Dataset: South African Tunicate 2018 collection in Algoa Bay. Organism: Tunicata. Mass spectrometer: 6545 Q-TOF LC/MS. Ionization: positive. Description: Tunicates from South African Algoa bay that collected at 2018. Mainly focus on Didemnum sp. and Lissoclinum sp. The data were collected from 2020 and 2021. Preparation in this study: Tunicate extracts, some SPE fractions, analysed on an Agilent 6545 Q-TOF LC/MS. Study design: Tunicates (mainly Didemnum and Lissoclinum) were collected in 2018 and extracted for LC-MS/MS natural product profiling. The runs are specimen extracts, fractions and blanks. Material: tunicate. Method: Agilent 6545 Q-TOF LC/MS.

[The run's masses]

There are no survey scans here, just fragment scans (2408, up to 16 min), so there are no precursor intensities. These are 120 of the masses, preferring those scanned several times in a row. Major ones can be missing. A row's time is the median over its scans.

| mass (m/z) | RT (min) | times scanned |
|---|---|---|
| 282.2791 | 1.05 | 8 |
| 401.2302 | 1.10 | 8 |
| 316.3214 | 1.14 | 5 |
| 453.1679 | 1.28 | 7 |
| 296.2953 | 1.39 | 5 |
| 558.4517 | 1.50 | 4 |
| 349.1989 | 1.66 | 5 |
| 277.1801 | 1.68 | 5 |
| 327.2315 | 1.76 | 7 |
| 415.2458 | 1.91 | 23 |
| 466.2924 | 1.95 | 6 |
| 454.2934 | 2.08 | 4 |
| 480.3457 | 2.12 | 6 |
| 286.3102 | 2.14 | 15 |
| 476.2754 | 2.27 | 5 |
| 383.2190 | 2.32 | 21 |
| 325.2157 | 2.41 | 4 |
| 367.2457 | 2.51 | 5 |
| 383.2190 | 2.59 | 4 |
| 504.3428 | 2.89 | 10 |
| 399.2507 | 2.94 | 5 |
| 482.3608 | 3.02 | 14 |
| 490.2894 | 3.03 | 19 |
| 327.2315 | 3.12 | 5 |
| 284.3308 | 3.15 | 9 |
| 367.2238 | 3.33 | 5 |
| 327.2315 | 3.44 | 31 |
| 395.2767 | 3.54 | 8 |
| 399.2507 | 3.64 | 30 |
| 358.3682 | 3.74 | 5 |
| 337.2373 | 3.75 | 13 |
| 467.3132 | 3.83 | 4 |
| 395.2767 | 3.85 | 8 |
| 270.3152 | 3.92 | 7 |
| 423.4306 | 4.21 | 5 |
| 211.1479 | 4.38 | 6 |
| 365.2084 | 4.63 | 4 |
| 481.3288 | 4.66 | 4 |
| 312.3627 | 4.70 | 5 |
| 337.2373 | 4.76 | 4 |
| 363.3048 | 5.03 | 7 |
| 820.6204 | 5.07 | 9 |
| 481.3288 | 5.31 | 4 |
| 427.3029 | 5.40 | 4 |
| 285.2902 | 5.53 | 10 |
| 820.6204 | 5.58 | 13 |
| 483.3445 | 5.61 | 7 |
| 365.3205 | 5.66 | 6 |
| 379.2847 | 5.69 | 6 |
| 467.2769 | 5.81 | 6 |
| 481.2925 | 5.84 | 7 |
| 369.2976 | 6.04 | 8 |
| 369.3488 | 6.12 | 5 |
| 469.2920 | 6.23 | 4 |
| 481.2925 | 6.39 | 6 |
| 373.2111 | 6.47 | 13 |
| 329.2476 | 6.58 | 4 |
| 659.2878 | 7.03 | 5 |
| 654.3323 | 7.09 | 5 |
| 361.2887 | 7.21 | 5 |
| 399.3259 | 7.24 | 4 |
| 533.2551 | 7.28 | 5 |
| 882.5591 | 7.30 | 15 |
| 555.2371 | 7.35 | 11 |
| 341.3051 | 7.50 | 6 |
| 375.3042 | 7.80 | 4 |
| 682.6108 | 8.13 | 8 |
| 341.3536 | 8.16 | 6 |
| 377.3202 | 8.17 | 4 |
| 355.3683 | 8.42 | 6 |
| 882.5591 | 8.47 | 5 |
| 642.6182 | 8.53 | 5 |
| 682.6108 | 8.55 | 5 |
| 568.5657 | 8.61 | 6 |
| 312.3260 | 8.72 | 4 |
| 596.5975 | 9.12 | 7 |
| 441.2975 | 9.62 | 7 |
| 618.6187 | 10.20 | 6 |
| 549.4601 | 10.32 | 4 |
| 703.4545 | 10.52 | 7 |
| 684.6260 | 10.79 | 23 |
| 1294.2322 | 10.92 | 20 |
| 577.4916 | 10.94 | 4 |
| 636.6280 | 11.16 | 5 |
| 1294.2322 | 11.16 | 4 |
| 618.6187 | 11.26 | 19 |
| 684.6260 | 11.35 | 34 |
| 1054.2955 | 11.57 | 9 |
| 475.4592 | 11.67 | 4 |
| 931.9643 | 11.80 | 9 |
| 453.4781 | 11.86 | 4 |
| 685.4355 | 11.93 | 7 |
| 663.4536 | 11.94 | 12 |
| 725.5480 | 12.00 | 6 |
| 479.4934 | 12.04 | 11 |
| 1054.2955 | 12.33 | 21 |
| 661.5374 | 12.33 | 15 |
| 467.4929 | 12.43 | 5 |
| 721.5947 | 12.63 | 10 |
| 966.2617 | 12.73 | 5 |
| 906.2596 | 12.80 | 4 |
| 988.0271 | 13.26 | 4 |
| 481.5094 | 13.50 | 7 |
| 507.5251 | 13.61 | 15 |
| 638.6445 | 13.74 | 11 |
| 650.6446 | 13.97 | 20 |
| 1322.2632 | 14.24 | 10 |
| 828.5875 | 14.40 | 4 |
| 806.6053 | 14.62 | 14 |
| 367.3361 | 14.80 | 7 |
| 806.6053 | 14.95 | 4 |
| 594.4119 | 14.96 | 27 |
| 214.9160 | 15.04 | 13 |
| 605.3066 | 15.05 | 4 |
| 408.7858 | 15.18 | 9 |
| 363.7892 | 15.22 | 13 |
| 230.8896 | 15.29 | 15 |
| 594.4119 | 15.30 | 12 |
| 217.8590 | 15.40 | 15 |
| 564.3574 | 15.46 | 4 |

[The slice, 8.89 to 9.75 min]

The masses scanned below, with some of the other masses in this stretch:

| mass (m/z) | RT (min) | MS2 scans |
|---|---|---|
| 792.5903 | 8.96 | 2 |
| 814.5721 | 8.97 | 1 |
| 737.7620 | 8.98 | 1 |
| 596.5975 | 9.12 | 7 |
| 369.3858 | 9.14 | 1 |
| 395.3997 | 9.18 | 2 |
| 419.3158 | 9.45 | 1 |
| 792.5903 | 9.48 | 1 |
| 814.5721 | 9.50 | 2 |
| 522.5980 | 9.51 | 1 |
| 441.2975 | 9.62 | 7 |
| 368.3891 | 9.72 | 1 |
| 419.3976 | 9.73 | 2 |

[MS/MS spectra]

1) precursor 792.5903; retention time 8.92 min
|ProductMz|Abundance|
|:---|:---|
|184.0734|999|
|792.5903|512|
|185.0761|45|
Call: Probably PC O-38:6, C46H82NO7P, as [M+H]+. Confidence 0.86.
Annotated peaks: 184.0734 C5H15NO4P+; 792.5903 C46H83NO7P+ precursor

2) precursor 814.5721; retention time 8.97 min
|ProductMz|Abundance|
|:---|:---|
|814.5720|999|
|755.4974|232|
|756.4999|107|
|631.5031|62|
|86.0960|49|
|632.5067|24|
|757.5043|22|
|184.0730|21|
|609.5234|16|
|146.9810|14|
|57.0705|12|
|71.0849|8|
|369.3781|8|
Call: Probably PC O-38:6, C46H82NO7P, as [M+Na]+. Confidence 0.78.
Annotated peaks: 57.0705 C4H9+; 86.0960 C5H12N+; 146.9810 C2H5NaO4P+; 755.4974 C43H73NaO7P+ (loss of C3H9N); 814.5720 C46H82NNaO7P+ precursor

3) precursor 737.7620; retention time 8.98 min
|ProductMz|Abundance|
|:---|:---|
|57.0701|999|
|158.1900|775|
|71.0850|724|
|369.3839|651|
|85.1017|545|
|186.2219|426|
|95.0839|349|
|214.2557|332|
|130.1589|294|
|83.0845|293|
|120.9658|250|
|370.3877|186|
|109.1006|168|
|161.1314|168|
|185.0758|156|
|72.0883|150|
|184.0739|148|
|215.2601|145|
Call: Tentative composition C46H97N4O2+. This ion alone may not settle the call. Confidence 0.53.
Annotated peaks: 57.0701 C4H9+; 71.0850 C5H11+; 83.0845 C6H11+; 85.1017 C6H13+; 109.1006 C8H13+; 130.1589 C8H20N+; 158.1900 C10H24N+; 161.1314 C12H17+; 186.2219 C12H28N+; 369.3839 C23H49N2O+

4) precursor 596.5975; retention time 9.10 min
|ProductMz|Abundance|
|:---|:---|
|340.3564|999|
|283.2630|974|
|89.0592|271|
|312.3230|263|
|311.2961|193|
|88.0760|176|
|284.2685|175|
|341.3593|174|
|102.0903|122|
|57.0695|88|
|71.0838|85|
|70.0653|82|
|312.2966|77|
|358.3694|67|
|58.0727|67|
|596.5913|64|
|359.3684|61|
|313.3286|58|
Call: Tentative composition C38H78NO3+. Confidence 0.59.
Annotated peaks: 57.0695 C4H9+; 70.0653 C4H8N+; 88.0760 C4H10NO+; 102.0903 C5H12NO+; 283.2630 C18H35O2+; 340.3564 C22H46NO+; 358.3694 C22H48NO2+; 596.5913 C38H78NO3+ precursor

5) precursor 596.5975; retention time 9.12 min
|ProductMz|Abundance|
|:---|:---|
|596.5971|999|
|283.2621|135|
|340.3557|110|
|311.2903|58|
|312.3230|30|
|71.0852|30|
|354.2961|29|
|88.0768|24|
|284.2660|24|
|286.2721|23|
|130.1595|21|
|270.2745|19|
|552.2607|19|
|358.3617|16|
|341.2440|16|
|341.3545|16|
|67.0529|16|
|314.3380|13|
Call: Composition C38H78NO3+; not identified further. This scan alone may not settle the call. Confidence 0.97.
Annotated peaks: 71.0852 C5H11+; 283.2621 C18H35O2+; 340.3557 C22H46NO+; 596.5971 C38H78NO3+ precursor

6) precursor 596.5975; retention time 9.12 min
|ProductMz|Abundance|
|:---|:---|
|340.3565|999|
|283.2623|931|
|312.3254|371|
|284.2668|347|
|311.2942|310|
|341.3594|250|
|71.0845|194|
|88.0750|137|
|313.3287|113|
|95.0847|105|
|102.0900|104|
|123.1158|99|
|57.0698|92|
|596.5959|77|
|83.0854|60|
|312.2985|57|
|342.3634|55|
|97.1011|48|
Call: Tentative composition C38H78NO3+. Confidence 0.59.
Annotated peaks: 57.0698 C4H9+; 71.0845 C5H11+; 83.0854 C6H11+; 88.0750 C4H10NO+; 95.0847 C7H11+; 97.1011 C7H13+; 123.1158 C9H15+; 283.2623 C18H35O2+; 311.2942 C20H39O2+; 312.3254 C20H42NO+; 340.3565 C22H46NO+; 596.5959 C38H78NO3+ precursor

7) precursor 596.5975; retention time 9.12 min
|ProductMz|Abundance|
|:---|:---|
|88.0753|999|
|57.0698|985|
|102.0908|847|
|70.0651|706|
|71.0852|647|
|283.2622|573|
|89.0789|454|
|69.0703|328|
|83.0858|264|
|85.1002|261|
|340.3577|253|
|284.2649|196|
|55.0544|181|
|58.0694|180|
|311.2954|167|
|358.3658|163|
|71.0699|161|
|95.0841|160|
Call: Composition C38H78NO3+; not identified further. Confidence 0.99.
Annotated peaks: 55.0544 C4H7+; 57.0698 C4H9+; 69.0703 C5H9+; 71.0852 C5H11+; 83.0858 C6H11+; 85.1002 C6H13+; 283.2622 C18H35O2+; 311.2954 C20H39O2+; 340.3577 C22H46NO+; 358.3658 C22H48NO2+

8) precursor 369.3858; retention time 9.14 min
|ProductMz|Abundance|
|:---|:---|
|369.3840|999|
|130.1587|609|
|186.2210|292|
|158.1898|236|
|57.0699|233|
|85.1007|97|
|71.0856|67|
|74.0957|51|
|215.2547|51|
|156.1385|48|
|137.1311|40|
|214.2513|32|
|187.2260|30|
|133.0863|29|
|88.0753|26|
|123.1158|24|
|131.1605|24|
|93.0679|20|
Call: Ion C23H49N2O+, likely [M+H]+ of C23H48N2O; structure open. Confidence 0.90. Likely class: Organic carbonic acids and derivatives.
Annotated peaks: 57.0699 C4H9+; 71.0856 C5H11+; 74.0957 C4H12N+; 85.1007 C6H13+; 88.0753 C4H10NO+; 130.1587 C8H20N+; 156.1385 C9H18NO+; 158.1898 C10H24N+; 186.2210 C12H28N+; 369.3840 C23H49N2O+ precursor

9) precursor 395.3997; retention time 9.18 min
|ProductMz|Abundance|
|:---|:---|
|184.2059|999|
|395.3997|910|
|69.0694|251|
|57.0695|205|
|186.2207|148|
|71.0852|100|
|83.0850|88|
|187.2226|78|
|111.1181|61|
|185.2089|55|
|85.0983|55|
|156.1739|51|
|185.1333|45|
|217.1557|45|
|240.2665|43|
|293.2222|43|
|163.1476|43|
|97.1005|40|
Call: Tentative composition C25H51N2O+. Confidence 0.68.
Annotated peaks: 57.0695 C4H9+; 69.0694 C5H9+; 71.0852 C5H11+; 83.0850 C6H11+; 156.1739 C10H22N+; 163.1476 C12H19+; 184.2059 C12H26N+; 186.2207 C12H28N+; 395.3997 C25H51N2O+ precursor

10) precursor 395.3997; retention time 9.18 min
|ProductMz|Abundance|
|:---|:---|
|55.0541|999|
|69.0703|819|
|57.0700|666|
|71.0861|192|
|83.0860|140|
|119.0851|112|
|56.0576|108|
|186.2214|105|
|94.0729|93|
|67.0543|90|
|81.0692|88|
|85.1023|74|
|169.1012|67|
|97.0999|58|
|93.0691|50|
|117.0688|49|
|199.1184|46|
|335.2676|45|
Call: Tentative composition C25H51N2O+. Confidence 0.70.
Annotated peaks: 55.0541 C4H7+; 57.0700 C4H9+; 67.0543 C5H7+; 69.0703 C5H9+; 71.0861 C5H11+; 81.0692 C6H9+; 83.0860 C6H11+; 93.0691 C7H9+; 119.0851 C9H11+; 186.2214 C12H28N+

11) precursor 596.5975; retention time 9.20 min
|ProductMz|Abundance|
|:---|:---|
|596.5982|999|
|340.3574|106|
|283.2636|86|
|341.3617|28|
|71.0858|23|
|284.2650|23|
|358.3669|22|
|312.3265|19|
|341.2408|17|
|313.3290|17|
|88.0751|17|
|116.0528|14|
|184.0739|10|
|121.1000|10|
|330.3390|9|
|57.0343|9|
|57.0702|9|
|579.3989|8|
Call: Tentative composition C38H78NO3+. Confidence 0.59.
Annotated peaks: 57.0343 C3H5O+; 57.0702 C4H9+; 71.0858 C5H11+; 88.0751 C4H10NO+; 283.2636 C18H35O2+; 312.3265 C20H42NO+; 340.3574 C22H46NO+; 358.3669 C22H48NO2+; 596.5982 C38H78NO3+ precursor

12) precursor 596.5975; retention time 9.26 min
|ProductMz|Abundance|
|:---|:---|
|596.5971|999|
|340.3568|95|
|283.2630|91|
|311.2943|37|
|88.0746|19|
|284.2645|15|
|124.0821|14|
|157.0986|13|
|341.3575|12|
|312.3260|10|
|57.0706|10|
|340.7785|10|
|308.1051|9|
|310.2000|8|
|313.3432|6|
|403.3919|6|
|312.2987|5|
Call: Tentative composition C38H78NO3+. Confidence 0.59.
Annotated peaks: 57.0706 C4H9+; 283.2630 C18H35O2+; 311.2943 C20H39O2+; 312.3260 C20H42NO+; 340.3568 C22H46NO+; 596.5971 C38H78NO3+ precursor

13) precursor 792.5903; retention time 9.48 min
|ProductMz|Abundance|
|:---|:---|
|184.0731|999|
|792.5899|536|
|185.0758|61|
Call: Probably PC O-38:6, C46H82NO7P, as [M+H]+. Confidence 0.86.
Annotated peaks: 184.0731 C5H15NO4P+; 792.5899 C46H83NO7P+ precursor

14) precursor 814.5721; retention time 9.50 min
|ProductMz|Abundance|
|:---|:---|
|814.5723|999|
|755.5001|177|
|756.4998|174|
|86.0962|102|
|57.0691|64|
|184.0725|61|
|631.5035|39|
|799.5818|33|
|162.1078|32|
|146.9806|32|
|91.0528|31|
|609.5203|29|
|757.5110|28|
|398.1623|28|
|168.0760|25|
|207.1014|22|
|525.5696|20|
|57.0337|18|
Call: Probably PC O-38:6, C46H82NO7P, as [M+Na]+. Confidence 0.75.
Annotated peaks: 57.0337 C3H5O+; 57.0691 C4H9+; 86.0962 C5H12N+; 207.1014 C12H15O3+; 755.5001 C43H73NaO7P+ (loss of C3H9N); 757.5110 C43H75NaO7P+ (loss of C3H7N); 814.5723 C46H82NNaO7P+ precursor

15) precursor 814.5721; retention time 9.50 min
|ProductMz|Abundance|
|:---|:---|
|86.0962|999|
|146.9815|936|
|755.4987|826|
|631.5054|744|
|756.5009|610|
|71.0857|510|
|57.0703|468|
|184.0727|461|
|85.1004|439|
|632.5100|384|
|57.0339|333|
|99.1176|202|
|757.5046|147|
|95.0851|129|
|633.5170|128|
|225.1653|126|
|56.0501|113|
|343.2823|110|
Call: Ion C46H82NNaO7P+, likely [M+Na]+ of C46H82NO7P; structure open. Confidence 0.86. Likely class: Glycerophospholipids.
Annotated peaks: 56.0501 C3H6N+; 57.0339 C3H5O+; 57.0703 C4H9+; 71.0857 C5H11+; 85.1004 C6H13+; 86.0962 C5H12N+; 95.0851 C7H11+; 99.1176 C7H15+; 146.9815 C2H5NaO4P+; 343.2823 C20H39O4+; 755.4987 C43H73NaO7P+ (loss of C3H9N)

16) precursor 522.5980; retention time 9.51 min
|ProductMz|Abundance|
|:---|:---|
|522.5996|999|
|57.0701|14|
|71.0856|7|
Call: Tentative composition C36H76N+. This scan alone may not settle the call. Confidence 0.84.
Annotated peaks: 57.0701 C4H9+; 71.0856 C5H11+; 522.5996 C36H76N+ precursor

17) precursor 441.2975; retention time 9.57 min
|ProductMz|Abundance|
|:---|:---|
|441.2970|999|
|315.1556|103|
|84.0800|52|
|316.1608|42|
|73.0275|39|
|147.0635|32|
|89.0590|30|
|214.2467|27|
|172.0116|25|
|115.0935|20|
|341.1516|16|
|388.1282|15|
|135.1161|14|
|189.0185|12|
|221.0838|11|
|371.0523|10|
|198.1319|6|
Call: Small ions: 135.1161 C10H15+, 89.0590 C4H9O2+, 84.0800 C5H10N+, 73.0275 C3H5O2+. Commonly read as 89.0590 (polyethylene glycol unit), 84.0800 (lysine or pipecolate immonium), though other structures fit.

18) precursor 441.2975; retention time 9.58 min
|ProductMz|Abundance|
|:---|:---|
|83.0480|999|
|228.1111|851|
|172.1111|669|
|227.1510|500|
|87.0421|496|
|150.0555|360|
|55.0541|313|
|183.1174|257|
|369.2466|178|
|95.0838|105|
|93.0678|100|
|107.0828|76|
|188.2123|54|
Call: Composition C26H42NaO4+; not identified further. This scan alone may not settle the call.

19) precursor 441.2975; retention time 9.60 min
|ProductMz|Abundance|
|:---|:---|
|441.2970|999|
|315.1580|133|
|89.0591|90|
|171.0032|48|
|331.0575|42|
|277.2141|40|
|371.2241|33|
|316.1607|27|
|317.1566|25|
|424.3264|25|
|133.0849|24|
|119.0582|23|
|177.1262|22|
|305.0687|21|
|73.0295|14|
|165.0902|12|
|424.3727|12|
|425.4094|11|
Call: Ion C26H42NaO4+, likely [M+Na]+ of C26H42O4; structure open. Confidence 0.82. Likely class: Benzene and substituted derivatives.
Annotated peaks: 165.0902 C10H13O2+; 277.2141 C16H30NaO2+; 315.1580 C17H24NaO4+; 441.2970 C26H42NaO4+ precursor

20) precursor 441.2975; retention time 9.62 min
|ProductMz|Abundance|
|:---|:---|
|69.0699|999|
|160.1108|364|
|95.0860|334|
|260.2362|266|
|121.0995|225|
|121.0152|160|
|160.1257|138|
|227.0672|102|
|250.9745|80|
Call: Tentative composition C26H42NaO4+. Confidence 0.59.
Annotated peaks: 69.0699 C5H9+; 95.0860 C7H11+; 227.0672 C12H12NaO3+

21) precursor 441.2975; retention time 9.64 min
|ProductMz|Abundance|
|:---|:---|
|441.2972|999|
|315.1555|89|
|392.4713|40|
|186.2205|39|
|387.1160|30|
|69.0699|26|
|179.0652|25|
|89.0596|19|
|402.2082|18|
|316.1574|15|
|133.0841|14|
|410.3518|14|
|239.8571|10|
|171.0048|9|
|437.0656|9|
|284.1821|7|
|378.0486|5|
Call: [M+Na]+ of C26H42O4; a weak lead is Diisononyl phthalate, CC(C)CCCCCCOC(=O)c1ccccc1C(=O)OCCCCCCC(C)C or something close to it.

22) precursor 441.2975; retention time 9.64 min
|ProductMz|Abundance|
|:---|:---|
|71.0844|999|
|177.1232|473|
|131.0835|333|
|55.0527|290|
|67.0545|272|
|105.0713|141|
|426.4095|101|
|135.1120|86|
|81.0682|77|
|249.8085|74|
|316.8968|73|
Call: Composition C26H42NaO4+; not identified further. This scan alone may not settle the call.

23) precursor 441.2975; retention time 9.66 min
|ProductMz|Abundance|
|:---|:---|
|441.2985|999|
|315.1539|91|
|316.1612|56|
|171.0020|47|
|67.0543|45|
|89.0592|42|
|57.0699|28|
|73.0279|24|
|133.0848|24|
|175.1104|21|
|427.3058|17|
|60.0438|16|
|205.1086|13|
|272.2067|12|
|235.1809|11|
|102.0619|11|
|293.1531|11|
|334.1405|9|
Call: Tentative composition C26H42NaO4+.

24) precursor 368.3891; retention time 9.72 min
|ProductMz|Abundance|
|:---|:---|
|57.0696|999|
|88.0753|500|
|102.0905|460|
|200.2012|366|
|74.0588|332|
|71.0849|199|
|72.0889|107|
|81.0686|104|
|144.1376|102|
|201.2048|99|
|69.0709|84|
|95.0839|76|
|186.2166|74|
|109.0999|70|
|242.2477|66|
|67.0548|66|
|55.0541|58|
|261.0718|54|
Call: [M+H]+ of C24H49NO; a weak lead is tetracosanamide, CCCCCCCCCCCCCCCCCCCCCCCC(N)=O or something close to it. Confidence 0.52. Likely class: Fatty Acyls.
Chance of each structure for C24H49NO [M+H]+: 0.38 tetracosanamide, CCCCCCCCCCCCCCCCCCCCCCCC(N)=O; 0.62 not listed
Annotated peaks: 55.0541 C4H7+; 57.0696 C4H9+; 67.0548 C5H7+; 71.0849 C5H11+; 88.0753 C4H10NO+; 102.0905 C5H12NO+; 144.1376 C8H18NO+; 200.2012 C12H26NO+; 242.2477 C15H32NO+

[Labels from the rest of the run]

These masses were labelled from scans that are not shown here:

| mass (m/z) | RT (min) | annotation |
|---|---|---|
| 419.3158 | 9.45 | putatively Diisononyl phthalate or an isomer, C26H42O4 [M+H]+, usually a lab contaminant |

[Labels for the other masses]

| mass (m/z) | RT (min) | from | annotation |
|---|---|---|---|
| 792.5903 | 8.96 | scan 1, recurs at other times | likely PC O-38:6, C46H82NO7P [M+H]+ (perhaps background, or a peak's tail) |
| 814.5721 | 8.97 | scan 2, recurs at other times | likely PC O-38:6, C46H82NO7P [M+Na]+ (perhaps background, or a peak's tail) |
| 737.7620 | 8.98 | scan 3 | tentatively C46H97N4O2+ |
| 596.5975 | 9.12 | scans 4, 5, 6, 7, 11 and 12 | tentatively C38H78NO3+ |
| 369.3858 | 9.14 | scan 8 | probably C23H48N2O [M+H]+ |
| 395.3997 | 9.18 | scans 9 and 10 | tentatively C25H51N2O+ |
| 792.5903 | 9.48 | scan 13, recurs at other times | likely PC O-38:6, C46H82NO7P [M+H]+ (perhaps background, or a peak's tail) |
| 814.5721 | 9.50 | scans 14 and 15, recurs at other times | likely PC O-38:6, C46H82NO7P [M+Na]+ (perhaps background, or a peak's tail) |
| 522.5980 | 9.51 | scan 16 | tentatively C36H76N+ |
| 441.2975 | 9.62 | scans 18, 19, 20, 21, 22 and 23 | tentatively Diisononyl phthalate or an isomer, C26H42O4 [M+Na]+, usually a lab contaminant |
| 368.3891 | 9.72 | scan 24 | tentatively tetracosanamide or an isomer, C24H49NO [M+H]+, usually a lab contaminant |
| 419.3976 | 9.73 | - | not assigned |